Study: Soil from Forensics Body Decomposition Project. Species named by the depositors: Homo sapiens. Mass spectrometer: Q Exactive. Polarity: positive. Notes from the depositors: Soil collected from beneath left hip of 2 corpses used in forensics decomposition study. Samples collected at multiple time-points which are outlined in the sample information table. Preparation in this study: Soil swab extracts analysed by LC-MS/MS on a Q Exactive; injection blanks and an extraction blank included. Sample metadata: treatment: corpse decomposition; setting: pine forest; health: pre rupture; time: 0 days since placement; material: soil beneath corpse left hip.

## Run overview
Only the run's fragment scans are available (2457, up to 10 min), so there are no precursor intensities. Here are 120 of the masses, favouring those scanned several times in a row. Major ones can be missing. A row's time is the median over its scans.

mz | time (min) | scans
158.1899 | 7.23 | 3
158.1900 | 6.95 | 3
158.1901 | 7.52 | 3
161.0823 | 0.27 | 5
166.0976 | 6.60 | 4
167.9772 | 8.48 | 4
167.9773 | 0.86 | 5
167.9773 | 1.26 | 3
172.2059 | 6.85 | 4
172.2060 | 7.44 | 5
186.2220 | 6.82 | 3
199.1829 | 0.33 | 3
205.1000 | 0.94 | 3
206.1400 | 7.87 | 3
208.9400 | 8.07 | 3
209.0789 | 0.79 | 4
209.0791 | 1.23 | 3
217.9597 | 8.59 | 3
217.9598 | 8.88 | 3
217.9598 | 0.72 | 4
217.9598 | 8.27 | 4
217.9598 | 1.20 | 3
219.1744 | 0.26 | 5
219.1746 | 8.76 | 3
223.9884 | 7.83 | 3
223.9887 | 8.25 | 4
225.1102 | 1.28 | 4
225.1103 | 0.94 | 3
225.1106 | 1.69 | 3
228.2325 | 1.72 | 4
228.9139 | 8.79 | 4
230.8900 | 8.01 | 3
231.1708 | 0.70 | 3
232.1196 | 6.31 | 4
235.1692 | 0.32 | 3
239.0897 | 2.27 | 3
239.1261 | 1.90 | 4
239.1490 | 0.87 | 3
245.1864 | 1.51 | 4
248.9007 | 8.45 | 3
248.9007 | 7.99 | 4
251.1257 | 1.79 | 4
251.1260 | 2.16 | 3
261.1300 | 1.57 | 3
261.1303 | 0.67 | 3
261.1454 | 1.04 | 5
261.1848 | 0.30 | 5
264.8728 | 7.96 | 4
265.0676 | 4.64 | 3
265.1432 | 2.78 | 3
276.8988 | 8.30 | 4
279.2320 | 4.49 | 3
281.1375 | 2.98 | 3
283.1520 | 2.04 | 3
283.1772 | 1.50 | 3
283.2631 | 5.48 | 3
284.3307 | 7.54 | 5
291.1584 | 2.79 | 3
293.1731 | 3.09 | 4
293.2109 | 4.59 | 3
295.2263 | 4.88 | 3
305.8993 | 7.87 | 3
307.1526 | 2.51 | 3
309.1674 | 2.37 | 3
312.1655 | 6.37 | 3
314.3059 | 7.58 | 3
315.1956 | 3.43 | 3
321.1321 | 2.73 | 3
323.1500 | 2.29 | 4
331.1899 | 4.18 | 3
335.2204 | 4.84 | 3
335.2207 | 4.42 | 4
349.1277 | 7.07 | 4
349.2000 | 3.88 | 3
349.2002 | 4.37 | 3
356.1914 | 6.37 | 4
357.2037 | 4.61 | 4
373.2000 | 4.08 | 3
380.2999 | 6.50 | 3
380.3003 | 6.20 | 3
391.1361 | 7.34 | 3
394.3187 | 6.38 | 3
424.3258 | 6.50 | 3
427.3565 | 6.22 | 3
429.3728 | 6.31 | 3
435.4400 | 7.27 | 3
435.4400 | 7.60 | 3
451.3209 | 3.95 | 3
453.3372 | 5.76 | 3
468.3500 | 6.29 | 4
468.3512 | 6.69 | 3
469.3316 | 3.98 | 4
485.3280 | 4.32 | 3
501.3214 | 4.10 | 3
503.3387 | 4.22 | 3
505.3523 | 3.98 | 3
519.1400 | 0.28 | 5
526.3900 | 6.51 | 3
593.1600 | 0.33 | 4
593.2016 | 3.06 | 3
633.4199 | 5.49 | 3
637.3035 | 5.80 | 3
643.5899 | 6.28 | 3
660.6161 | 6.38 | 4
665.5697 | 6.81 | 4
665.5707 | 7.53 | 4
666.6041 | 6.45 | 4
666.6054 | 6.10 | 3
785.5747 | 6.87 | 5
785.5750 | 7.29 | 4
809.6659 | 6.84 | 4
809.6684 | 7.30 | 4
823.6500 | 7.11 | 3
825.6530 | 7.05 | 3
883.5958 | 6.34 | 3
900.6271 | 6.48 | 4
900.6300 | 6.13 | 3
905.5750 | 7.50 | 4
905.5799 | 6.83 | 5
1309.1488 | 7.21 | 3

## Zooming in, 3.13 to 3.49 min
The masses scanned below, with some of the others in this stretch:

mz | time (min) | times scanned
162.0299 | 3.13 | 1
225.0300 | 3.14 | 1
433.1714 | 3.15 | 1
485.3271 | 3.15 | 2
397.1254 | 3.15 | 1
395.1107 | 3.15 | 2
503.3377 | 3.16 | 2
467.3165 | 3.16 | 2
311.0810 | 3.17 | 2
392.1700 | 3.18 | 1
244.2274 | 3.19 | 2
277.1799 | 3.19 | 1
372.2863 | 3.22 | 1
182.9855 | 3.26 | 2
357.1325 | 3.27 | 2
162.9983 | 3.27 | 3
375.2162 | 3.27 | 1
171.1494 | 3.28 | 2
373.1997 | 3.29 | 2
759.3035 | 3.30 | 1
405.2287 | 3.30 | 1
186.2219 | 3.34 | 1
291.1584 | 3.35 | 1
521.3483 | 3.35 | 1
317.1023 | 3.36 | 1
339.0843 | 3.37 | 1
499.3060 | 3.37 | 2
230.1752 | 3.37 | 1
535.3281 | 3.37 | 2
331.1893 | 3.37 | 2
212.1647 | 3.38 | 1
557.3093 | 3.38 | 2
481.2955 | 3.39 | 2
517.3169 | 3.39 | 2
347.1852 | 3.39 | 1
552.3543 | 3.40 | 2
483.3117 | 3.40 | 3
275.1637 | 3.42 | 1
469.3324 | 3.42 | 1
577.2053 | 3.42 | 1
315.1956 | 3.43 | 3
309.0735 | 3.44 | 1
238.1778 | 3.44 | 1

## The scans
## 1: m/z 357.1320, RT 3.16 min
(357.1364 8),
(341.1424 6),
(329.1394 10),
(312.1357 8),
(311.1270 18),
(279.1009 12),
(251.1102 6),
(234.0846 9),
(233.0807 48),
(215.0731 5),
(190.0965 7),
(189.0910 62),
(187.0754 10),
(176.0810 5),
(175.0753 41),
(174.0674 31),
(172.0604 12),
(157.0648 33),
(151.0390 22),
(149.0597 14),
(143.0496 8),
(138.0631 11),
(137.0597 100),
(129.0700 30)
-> C20H21O6+; most likely C20H20O6 as [M+H]+. No structure assigned.
Fragment ions: m/z 357.1364 C20H21O6+ precursor; m/z 329.1394 C19H21O5+ (loss of CO); m/z 311.1270 C19H19O4+ (loss of CH2O2); m/z 279.1009 C18H15O3+ (loss of C2H6O3); m/z 233.0807 C13H13O4+; m/z 189.0910 C12H13O2+; m/z 187.0754 C12H11O2+; m/z 175.0753 C11H11O2+; m/z 174.0674 C11H10O2+•; m/z 157.0648 C11H9O+; m/z 151.0390 C8H7O3+; m/z 149.0597 C9H9O2+; m/z 143.0496 C10H7O+; m/z 137.0597 C8H9O2+; m/z 129.0700 C10H9+
Structure candidates, most likely first: Conidendrin, COc1cc(C2c3cc(O)c(OC)cc3CC3C(=O)OCC32)ccc1O as [M+H]+ 0.45; Nortrachelogenin, COc1cc(CC2COC(=O)C2(O)Cc2ccc(O)c(OC)c2)ccc1O as [M+H-H2O]+ 0.26; 3,4-bis[(4-hydroxy-3-methoxyphenyl)methyl]-2H-furan-5-one, COc1cc(CC2=C(Cc3ccc(O)c(OC)c3)C(=O)OC2)ccc1O as [M+H]+ 0.08; other 0.21

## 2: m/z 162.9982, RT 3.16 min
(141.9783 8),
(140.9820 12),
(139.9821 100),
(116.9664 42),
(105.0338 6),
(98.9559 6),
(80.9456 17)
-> Likely inorganic or metal-containing ion.

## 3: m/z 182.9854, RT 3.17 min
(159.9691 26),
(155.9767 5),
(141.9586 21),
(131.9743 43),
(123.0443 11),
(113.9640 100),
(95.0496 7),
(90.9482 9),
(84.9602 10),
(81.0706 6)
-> Likely inorganic or metal-containing ion.

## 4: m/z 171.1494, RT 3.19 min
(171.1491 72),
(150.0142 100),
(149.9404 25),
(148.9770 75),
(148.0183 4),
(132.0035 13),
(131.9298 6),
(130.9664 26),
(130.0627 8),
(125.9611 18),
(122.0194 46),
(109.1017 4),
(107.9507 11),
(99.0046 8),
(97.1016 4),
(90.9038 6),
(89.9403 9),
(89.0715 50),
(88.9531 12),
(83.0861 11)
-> Tentative composition C9H19N2O+. The call may need more than this one scan. Much of the strong signal is not assigned to this ion.

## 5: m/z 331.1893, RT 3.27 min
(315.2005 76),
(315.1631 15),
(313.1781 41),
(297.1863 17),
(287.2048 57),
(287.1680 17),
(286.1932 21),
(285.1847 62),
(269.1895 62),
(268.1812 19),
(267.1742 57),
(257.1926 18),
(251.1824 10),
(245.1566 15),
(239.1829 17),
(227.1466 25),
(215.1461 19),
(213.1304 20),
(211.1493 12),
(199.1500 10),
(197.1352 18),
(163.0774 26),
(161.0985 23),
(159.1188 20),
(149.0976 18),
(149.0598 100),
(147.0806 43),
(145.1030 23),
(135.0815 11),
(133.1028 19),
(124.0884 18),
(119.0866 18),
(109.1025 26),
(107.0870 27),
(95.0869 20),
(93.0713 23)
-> Mass differences fit H2O to 313.1781, CH2O2 to 285.1847, CH2O2 + H2O to 267.1742. Fragments with one fitting formula: 135.0815 C9H11O+, 119.0866 C9H11+, 109.1025 C8H13+.

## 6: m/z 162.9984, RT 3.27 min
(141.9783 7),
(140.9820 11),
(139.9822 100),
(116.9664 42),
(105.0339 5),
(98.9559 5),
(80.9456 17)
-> Likely inorganic or metal-containing ion.

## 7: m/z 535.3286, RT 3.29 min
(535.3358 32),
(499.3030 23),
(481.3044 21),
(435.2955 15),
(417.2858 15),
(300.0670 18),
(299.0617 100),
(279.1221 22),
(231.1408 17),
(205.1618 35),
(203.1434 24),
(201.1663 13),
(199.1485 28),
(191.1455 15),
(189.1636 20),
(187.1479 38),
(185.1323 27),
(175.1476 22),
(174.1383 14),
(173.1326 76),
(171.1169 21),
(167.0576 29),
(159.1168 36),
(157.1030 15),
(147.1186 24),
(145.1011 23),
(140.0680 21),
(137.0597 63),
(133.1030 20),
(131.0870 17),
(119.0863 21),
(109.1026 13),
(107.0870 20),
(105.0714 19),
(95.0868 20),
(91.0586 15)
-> C30H47O8+; most likely C30H46O8 as [M+H]+. No structure assigned.

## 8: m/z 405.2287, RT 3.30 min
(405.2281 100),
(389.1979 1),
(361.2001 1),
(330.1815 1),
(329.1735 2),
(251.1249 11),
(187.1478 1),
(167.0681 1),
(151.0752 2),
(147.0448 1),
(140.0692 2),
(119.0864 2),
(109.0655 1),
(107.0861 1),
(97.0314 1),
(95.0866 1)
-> Fragments with one fitting formula: 119.0864 C9H11+, 109.0655 C7H9O+, 107.0861 C8H11+, 95.0866 C7H11+.

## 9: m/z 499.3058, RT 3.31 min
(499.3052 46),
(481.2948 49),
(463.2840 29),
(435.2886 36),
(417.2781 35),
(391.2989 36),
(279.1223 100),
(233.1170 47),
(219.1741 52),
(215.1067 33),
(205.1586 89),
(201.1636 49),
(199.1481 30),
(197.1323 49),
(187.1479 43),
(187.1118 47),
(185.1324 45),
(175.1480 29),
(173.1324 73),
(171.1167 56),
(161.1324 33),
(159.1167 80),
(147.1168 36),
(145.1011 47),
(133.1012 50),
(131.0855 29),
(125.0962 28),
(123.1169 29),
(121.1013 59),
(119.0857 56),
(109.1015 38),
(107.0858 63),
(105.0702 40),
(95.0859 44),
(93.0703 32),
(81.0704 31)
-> Elutes with scan 7, and the two masses fit one molecule, C30H46O8, as [M+H]+ there and [M+H-2H2O]+ here. That would make the ion C30H43O6+.
Fragment ions: m/z 499.3052 C30H43O6+ precursor; m/z 481.2948 C30H41O5+ (loss of H2O); m/z 463.2840 C30H39O4+ (loss of 2 H2O); m/z 435.2886 C29H39O3+ (loss of CH2O2 + H2O); m/z 417.2781 C29H37O2+; m/z 391.2989 C28H39O+; m/z 279.1223 C15H19O5+; m/z 233.1170 C14H17O3+; m/z 219.1741 C15H23O+; m/z 215.1067 C14H15O2+; m/z 205.1586 C14H21O+; m/z 201.1636 C15H21+; m/z 199.1481 C15H19+; m/z 197.1323 C15H17+; m/z 187.1479 C14H19+; m/z 187.1118 C13H15O+; m/z 185.1324 C14H17+; m/z 175.1480 C13H19+; m/z 173.1324 C13H17+; m/z 171.1167 C13H15+; m/z 161.1324 C12H17+; m/z 159.1167 C12H15+; m/z 147.1168 C11H15+; m/z 145.1011 C11H13+; m/z 131.0855 C10H11+; m/z 125.0962 C8H13O+; m/z 123.1169 C9H15+; m/z 119.0857 C9H11+; m/z 109.1015 C8H13+; m/z 107.0858 C8H11+; m/z 105.0702 C8H9+; m/z 95.0859 C7H11+; m/z 93.0703 C7H9+; m/z 81.0704 C6H9+

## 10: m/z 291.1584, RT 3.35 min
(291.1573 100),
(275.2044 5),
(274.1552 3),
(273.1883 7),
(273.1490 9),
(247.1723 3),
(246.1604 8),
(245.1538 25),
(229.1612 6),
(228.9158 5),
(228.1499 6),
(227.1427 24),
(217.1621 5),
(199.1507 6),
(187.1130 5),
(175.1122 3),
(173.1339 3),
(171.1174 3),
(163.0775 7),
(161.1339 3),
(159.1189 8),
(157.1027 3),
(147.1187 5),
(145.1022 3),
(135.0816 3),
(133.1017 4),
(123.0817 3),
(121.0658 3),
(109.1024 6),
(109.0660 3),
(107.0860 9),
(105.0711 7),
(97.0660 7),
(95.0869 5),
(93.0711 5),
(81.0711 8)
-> C17H23O4+; most likely C17H22O4 as [M+H]+. No structure assigned.
Fragment ions: m/z 291.1573 C17H23O4+ precursor; m/z 273.1490 C17H21O3+ (loss of H2O); m/z 246.1604 C16H22O2+•; m/z 245.1538 C16H21O2+ (loss of CH2O2); m/z 228.1499 C16H20O+•; m/z 227.1427 C16H19O+ (loss of CH2O2 + H2O); m/z 187.1130 C13H15O+; m/z 175.1122 C12H15O+; m/z 173.1339 C13H17+; m/z 171.1174 C13H15+; m/z 145.1022 C11H13+; m/z 135.0816 C9H11O+; m/z 123.0817 C8H11O+; m/z 121.0658 C8H9O+; m/z 109.1024 C8H13+; m/z 109.0660 C7H9O+; m/z 107.0860 C8H11+; m/z 105.0711 C8H9+; m/z 97.0660 C6H9O+; m/z 93.0711 C7H9+; m/z 81.0711 C6H9+

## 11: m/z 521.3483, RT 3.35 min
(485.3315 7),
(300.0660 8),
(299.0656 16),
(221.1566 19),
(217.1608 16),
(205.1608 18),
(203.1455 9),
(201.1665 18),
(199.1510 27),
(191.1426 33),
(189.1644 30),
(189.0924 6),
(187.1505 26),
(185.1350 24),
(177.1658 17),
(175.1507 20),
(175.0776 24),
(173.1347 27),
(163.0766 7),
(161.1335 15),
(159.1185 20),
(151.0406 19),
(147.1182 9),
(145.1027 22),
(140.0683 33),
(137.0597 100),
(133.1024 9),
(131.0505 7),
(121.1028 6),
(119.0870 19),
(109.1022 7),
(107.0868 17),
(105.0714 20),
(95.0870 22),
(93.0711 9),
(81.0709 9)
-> Tentative composition C30H49O7+. Another ion of the same compound would help confirm this. Much of the strong signal is not assigned to this ion.

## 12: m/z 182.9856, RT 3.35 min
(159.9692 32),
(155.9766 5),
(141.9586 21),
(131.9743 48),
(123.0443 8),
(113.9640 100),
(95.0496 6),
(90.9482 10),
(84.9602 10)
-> Likely inorganic or metal-containing ion.

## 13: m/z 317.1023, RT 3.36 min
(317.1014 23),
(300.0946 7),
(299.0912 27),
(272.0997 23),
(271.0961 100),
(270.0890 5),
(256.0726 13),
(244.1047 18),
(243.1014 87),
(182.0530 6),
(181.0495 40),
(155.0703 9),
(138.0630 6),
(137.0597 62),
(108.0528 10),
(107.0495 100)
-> C17H17O6+; most likely C17H16O6 as [M+H]+. No structure assigned.
Fragment ions: m/z 317.1014 C17H17O6+ precursor; m/z 299.0912 C17H15O5+ (loss of H2O); m/z 271.0961 C16H15O4+ (loss of CH2O2); m/z 256.0726 C15H12O4+•; m/z 243.1014 C15H15O3+ (loss of C2H2O3); m/z 181.0495 C9H9O4+; m/z 155.0703 C8H11O3+; m/z 137.0597 C8H9O2+; m/z 107.0495 C7H7O+
Structure candidates for C17H16O6 [M+H]+, most likely first: 6-Methyl-7-O-methylaromadendrin, COc1cc2c(c(O)c1C)C(=O)C(O)C(c1ccc(O)cc1)O2 0.06; COc1cc(OC)c2c(c1)OC(O)(Cc1ccc(O)cc1)C2=O (in silico) 0.05; UNII-2NV2ISC8M2, COc1cc(OC)c2c(c1)OC(c1ccc(O)cc1)C(O)C2=O 0.03; other 0.86

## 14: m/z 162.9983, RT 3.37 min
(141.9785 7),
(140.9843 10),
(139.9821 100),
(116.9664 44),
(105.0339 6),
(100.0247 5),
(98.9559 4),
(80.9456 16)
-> Likely inorganic or metal-containing ion.

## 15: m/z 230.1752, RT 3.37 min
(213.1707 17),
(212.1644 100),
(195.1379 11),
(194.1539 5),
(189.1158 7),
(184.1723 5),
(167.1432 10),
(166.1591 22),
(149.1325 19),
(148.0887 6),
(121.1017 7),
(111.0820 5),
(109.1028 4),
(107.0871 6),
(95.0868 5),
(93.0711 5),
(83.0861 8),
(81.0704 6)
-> C12H24NO3+; most likely C12H23NO3 as [M+H]+. No structure assigned. Class: Fatty Acyls.
Fragment ions: m/z 212.1644 C12H22NO2+ (loss of H2O); m/z 195.1379 C12H19O2+ (loss of H2O + NH3); m/z 194.1539 C12H20NO+ (loss of 2 H2O); m/z 167.1432 C11H19O+ (loss of CH5NO2); m/z 166.1591 C11H20N+ (loss of CH2O2 + H2O); m/z 149.1325 C11H17+; m/z 95.0868 C7H11+; m/z 93.0711 C7H9+; m/z 83.0861 C6H11+; m/z 81.0704 C6H9+
Structure candidates for C12H23NO3 [M+H]+, most likely first: 12-amino-12-oxododecanoic acid, NC(=O)CCCCCCCCCCC(=O)O (in silico) 0.21; other 0.79

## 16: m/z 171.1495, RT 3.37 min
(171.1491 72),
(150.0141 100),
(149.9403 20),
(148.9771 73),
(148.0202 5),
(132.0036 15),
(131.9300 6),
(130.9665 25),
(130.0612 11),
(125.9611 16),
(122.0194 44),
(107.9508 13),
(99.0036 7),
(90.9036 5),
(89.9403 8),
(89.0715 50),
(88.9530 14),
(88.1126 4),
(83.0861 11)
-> Tentative composition C9H19N2O+. The call may need more than this one scan. Much of the strong signal is not assigned to this ion.

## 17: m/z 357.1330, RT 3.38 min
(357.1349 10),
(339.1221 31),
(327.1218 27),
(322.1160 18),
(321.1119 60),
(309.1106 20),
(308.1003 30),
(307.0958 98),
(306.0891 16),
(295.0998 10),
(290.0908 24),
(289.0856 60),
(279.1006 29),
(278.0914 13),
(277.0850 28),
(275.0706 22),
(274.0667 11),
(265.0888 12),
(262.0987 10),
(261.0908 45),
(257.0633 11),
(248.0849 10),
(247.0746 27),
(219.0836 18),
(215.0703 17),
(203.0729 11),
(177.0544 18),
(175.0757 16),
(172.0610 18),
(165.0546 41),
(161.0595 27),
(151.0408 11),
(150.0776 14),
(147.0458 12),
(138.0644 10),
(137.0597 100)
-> Tentatively Balanophonin, COc1cc(C2Oc3c(OC)cc(C=CC=O)cc3C2CO)ccc1O or a related isomer (C20H20O6, [M+H]+).
Fragment ions: m/z 357.1349 C20H21O6+ precursor; m/z 339.1221 C20H19O5+ (loss of H2O); m/z 327.1218 C19H19O5+ (loss of CH2O); m/z 321.1119 C20H17O4+ (loss of 2 H2O); m/z 309.1106 C19H17O4+ (loss of CH4O2); m/z 307.0958 C19H15O4+; m/z 306.0891 C19H14O4+•; m/z 289.0856 C19H13O3+; m/z 279.1006 C18H15O3+ (loss of C2H6O3); m/z 277.0850 C18H13O3+; m/z 275.0706 C18H11O3+; m/z 262.0987 C18H14O2+•; m/z 261.0908 C18H13O2+; m/z 248.0849 C17H12O2+•; m/z 247.0746 C17H11O2+; m/z 215.0703 C13H11O3+; m/z 177.0544 C10H9O3+; m/z 175.0757 C11H11O2+; m/z 165.0546 C9H9O3+; m/z 161.0595 C10H9O2+; m/z 137.0597 C8H9O2+
Structure candidates for C20H20O6 [M+H]+, most likely first: Balanophonin, COc1cc(C2Oc3c(OC)cc(C=CC=O)cc3C2CO)ccc1O 0.43; COc1cc2c(cc1O)-c1c(OC)cc(C=CC=O)cc1C(CO)C2O 0.04; other 0.53

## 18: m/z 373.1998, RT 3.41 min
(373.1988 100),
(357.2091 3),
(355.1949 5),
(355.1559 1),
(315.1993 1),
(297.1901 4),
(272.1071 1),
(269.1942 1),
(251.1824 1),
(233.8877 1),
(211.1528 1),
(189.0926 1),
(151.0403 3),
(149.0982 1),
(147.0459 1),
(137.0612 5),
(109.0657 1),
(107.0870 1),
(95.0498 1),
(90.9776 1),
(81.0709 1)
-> The ion is C22H29O5+. A better scan would help confirm this.

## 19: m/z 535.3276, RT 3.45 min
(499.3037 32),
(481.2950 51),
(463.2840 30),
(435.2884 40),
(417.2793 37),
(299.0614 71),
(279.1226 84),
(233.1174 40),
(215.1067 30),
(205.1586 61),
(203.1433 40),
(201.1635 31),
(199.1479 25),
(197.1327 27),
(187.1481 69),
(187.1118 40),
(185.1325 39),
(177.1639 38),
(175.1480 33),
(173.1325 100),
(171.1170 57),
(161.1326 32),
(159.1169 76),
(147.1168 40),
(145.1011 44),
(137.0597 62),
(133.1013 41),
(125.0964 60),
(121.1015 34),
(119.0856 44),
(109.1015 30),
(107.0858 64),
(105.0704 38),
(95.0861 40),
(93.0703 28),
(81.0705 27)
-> C30H47O8+; most likely C30H46O8 as [M+H]+. No structure assigned.
Fragment ions: m/z 499.3037 C30H43O6+ (loss of 2 H2O); m/z 481.2950 C30H41O5+ (loss of 3 H2O); m/z 463.2840 C30H39O4+; m/z 435.2884 C29H39O3+; m/z 417.2793 C29H37O2+; m/z 279.1226 C15H19O5+; m/z 233.1174 C14H17O3+; m/z 215.1067 C14H15O2+; m/z 205.1586 C14H21O+; m/z 203.1433 C14H19O+; m/z 201.1635 C15H21+; m/z 199.1479 C15H19+; m/z 197.1327 C15H17+; m/z 187.1481 C14H19+; m/z 187.1118 C13H15O+; m/z 185.1325 C14H17+; m/z 177.1639 C13H21+; m/z 175.1480 C13H19+; m/z 173.1325 C13H17+; m/z 171.1170 C13H15+; m/z 161.1326 C12H17+; m/z 159.1169 C12H15+; m/z 147.1168 C11H15+; m/z 145.1011 C11H13+; m/z 137.0597 C8H9O2+; m/z 125.0964 C8H13O+; m/z 119.0856 C9H11+; m/z 109.1015 C8H13+; m/z 107.0858 C8H11+; m/z 105.0704 C8H9+; m/z 95.0861 C7H11+; m/z 93.0703 C7H9+; m/z 81.0705 C6H9+

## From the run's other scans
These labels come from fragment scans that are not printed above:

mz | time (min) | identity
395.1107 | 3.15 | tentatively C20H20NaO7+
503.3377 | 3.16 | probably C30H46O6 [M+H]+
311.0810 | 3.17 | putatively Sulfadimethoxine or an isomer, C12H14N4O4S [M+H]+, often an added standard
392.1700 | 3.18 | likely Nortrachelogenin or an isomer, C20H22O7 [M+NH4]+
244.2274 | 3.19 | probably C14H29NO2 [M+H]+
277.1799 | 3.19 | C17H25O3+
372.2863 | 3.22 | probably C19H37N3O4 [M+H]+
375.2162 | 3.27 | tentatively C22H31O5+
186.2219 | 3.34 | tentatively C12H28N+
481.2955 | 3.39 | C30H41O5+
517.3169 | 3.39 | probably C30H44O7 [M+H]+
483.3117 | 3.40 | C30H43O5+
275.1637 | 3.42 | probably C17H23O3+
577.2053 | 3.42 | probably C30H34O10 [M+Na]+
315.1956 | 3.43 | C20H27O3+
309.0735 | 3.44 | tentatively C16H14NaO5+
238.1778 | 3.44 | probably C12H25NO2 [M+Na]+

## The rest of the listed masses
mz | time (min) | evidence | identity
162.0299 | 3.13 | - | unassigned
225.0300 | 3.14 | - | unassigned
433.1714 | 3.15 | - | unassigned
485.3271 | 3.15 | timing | probably [M+H-H2O]+ of the molecule that gives 503.3377 (C30H46O6)
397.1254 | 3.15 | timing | probably [M+Na]+ of the molecule that gives 392.1700 (likely Nortrachelogenin or an isomer)
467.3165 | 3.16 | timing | probably [M+H-2H2O]+ of the molecule that gives 503.3377 (C30H46O6)
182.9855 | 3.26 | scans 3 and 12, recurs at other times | probably an inorganic or metal-containing ion (perhaps background, or a peak's tail)
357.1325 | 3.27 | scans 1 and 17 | tentatively Balanophonin or an isomer, C20H20O6 [M+H]+
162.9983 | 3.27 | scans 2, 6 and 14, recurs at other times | probably an inorganic or metal-containing ion (perhaps background, or a peak's tail)
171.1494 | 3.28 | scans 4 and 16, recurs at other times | tentatively C9H19N2O+ (the spectrum may be mixed) (perhaps background, or a peak's tail)
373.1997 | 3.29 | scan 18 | probably C22H29O5+
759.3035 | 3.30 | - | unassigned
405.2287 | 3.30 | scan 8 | unassigned
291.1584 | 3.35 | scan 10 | probably C17H22O4 [M+H]+
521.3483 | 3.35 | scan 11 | tentatively C30H49O7+ (the spectrum may be mixed)
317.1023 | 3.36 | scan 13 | probably C17H16O6 [M+H]+
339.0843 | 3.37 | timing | probably [M+Na]+ of the molecule that gives 317.1023 (C17H16O6)
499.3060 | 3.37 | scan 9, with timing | probably [M+H-2H2O]+ of the molecule that gives 535.3281 (C30H46O8)
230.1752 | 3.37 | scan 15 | probably C12H23NO3 [M+H]+
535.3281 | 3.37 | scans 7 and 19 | probably C30H46O8 [M+H]+
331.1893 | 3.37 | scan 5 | unassigned
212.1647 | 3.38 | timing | probably [M+H-H2O]+ of the molecule that gives 230.1752 (C12H23NO3)
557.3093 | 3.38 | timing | probably [M+Na]+ of the molecule that gives 535.3281 (C30H46O8)
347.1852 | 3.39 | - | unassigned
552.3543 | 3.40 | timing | probably [M+NH4]+ of the molecule that gives 535.3281 (C30H46O8)
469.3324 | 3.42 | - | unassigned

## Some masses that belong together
- At 3.16 min, 3 masses probably come from one molecule, C30H46O6: 503.3377 [M+H]+, 485.3271 [M+H-H2O]+ and 467.3165 [M+H-2H2O]+.
- At 3.18 min, 2 masses probably come from one molecule, likely Nortrachelogenin or an isomer (C20H22O7): 392.1700 [M+NH4]+ and 397.1254 [M+Na]+.
- At 3.36 min, 2 masses probably come from one molecule, C17H16O6: 317.1023 [M+H]+ and 339.0843 [M+Na]+.
- At 3.37 min, 2 masses probably come from one molecule, C12H23NO3: 230.1752 [M+H]+ and 212.1647 [M+H-H2O]+.
- At 3.37 min, 4 masses probably come from one molecule, C30H46O8: 535.3281 [M+H]+, 557.3093 [M+Na]+, 552.3543 [M+NH4]+ and 499.3060 [M+H-2H2O]+.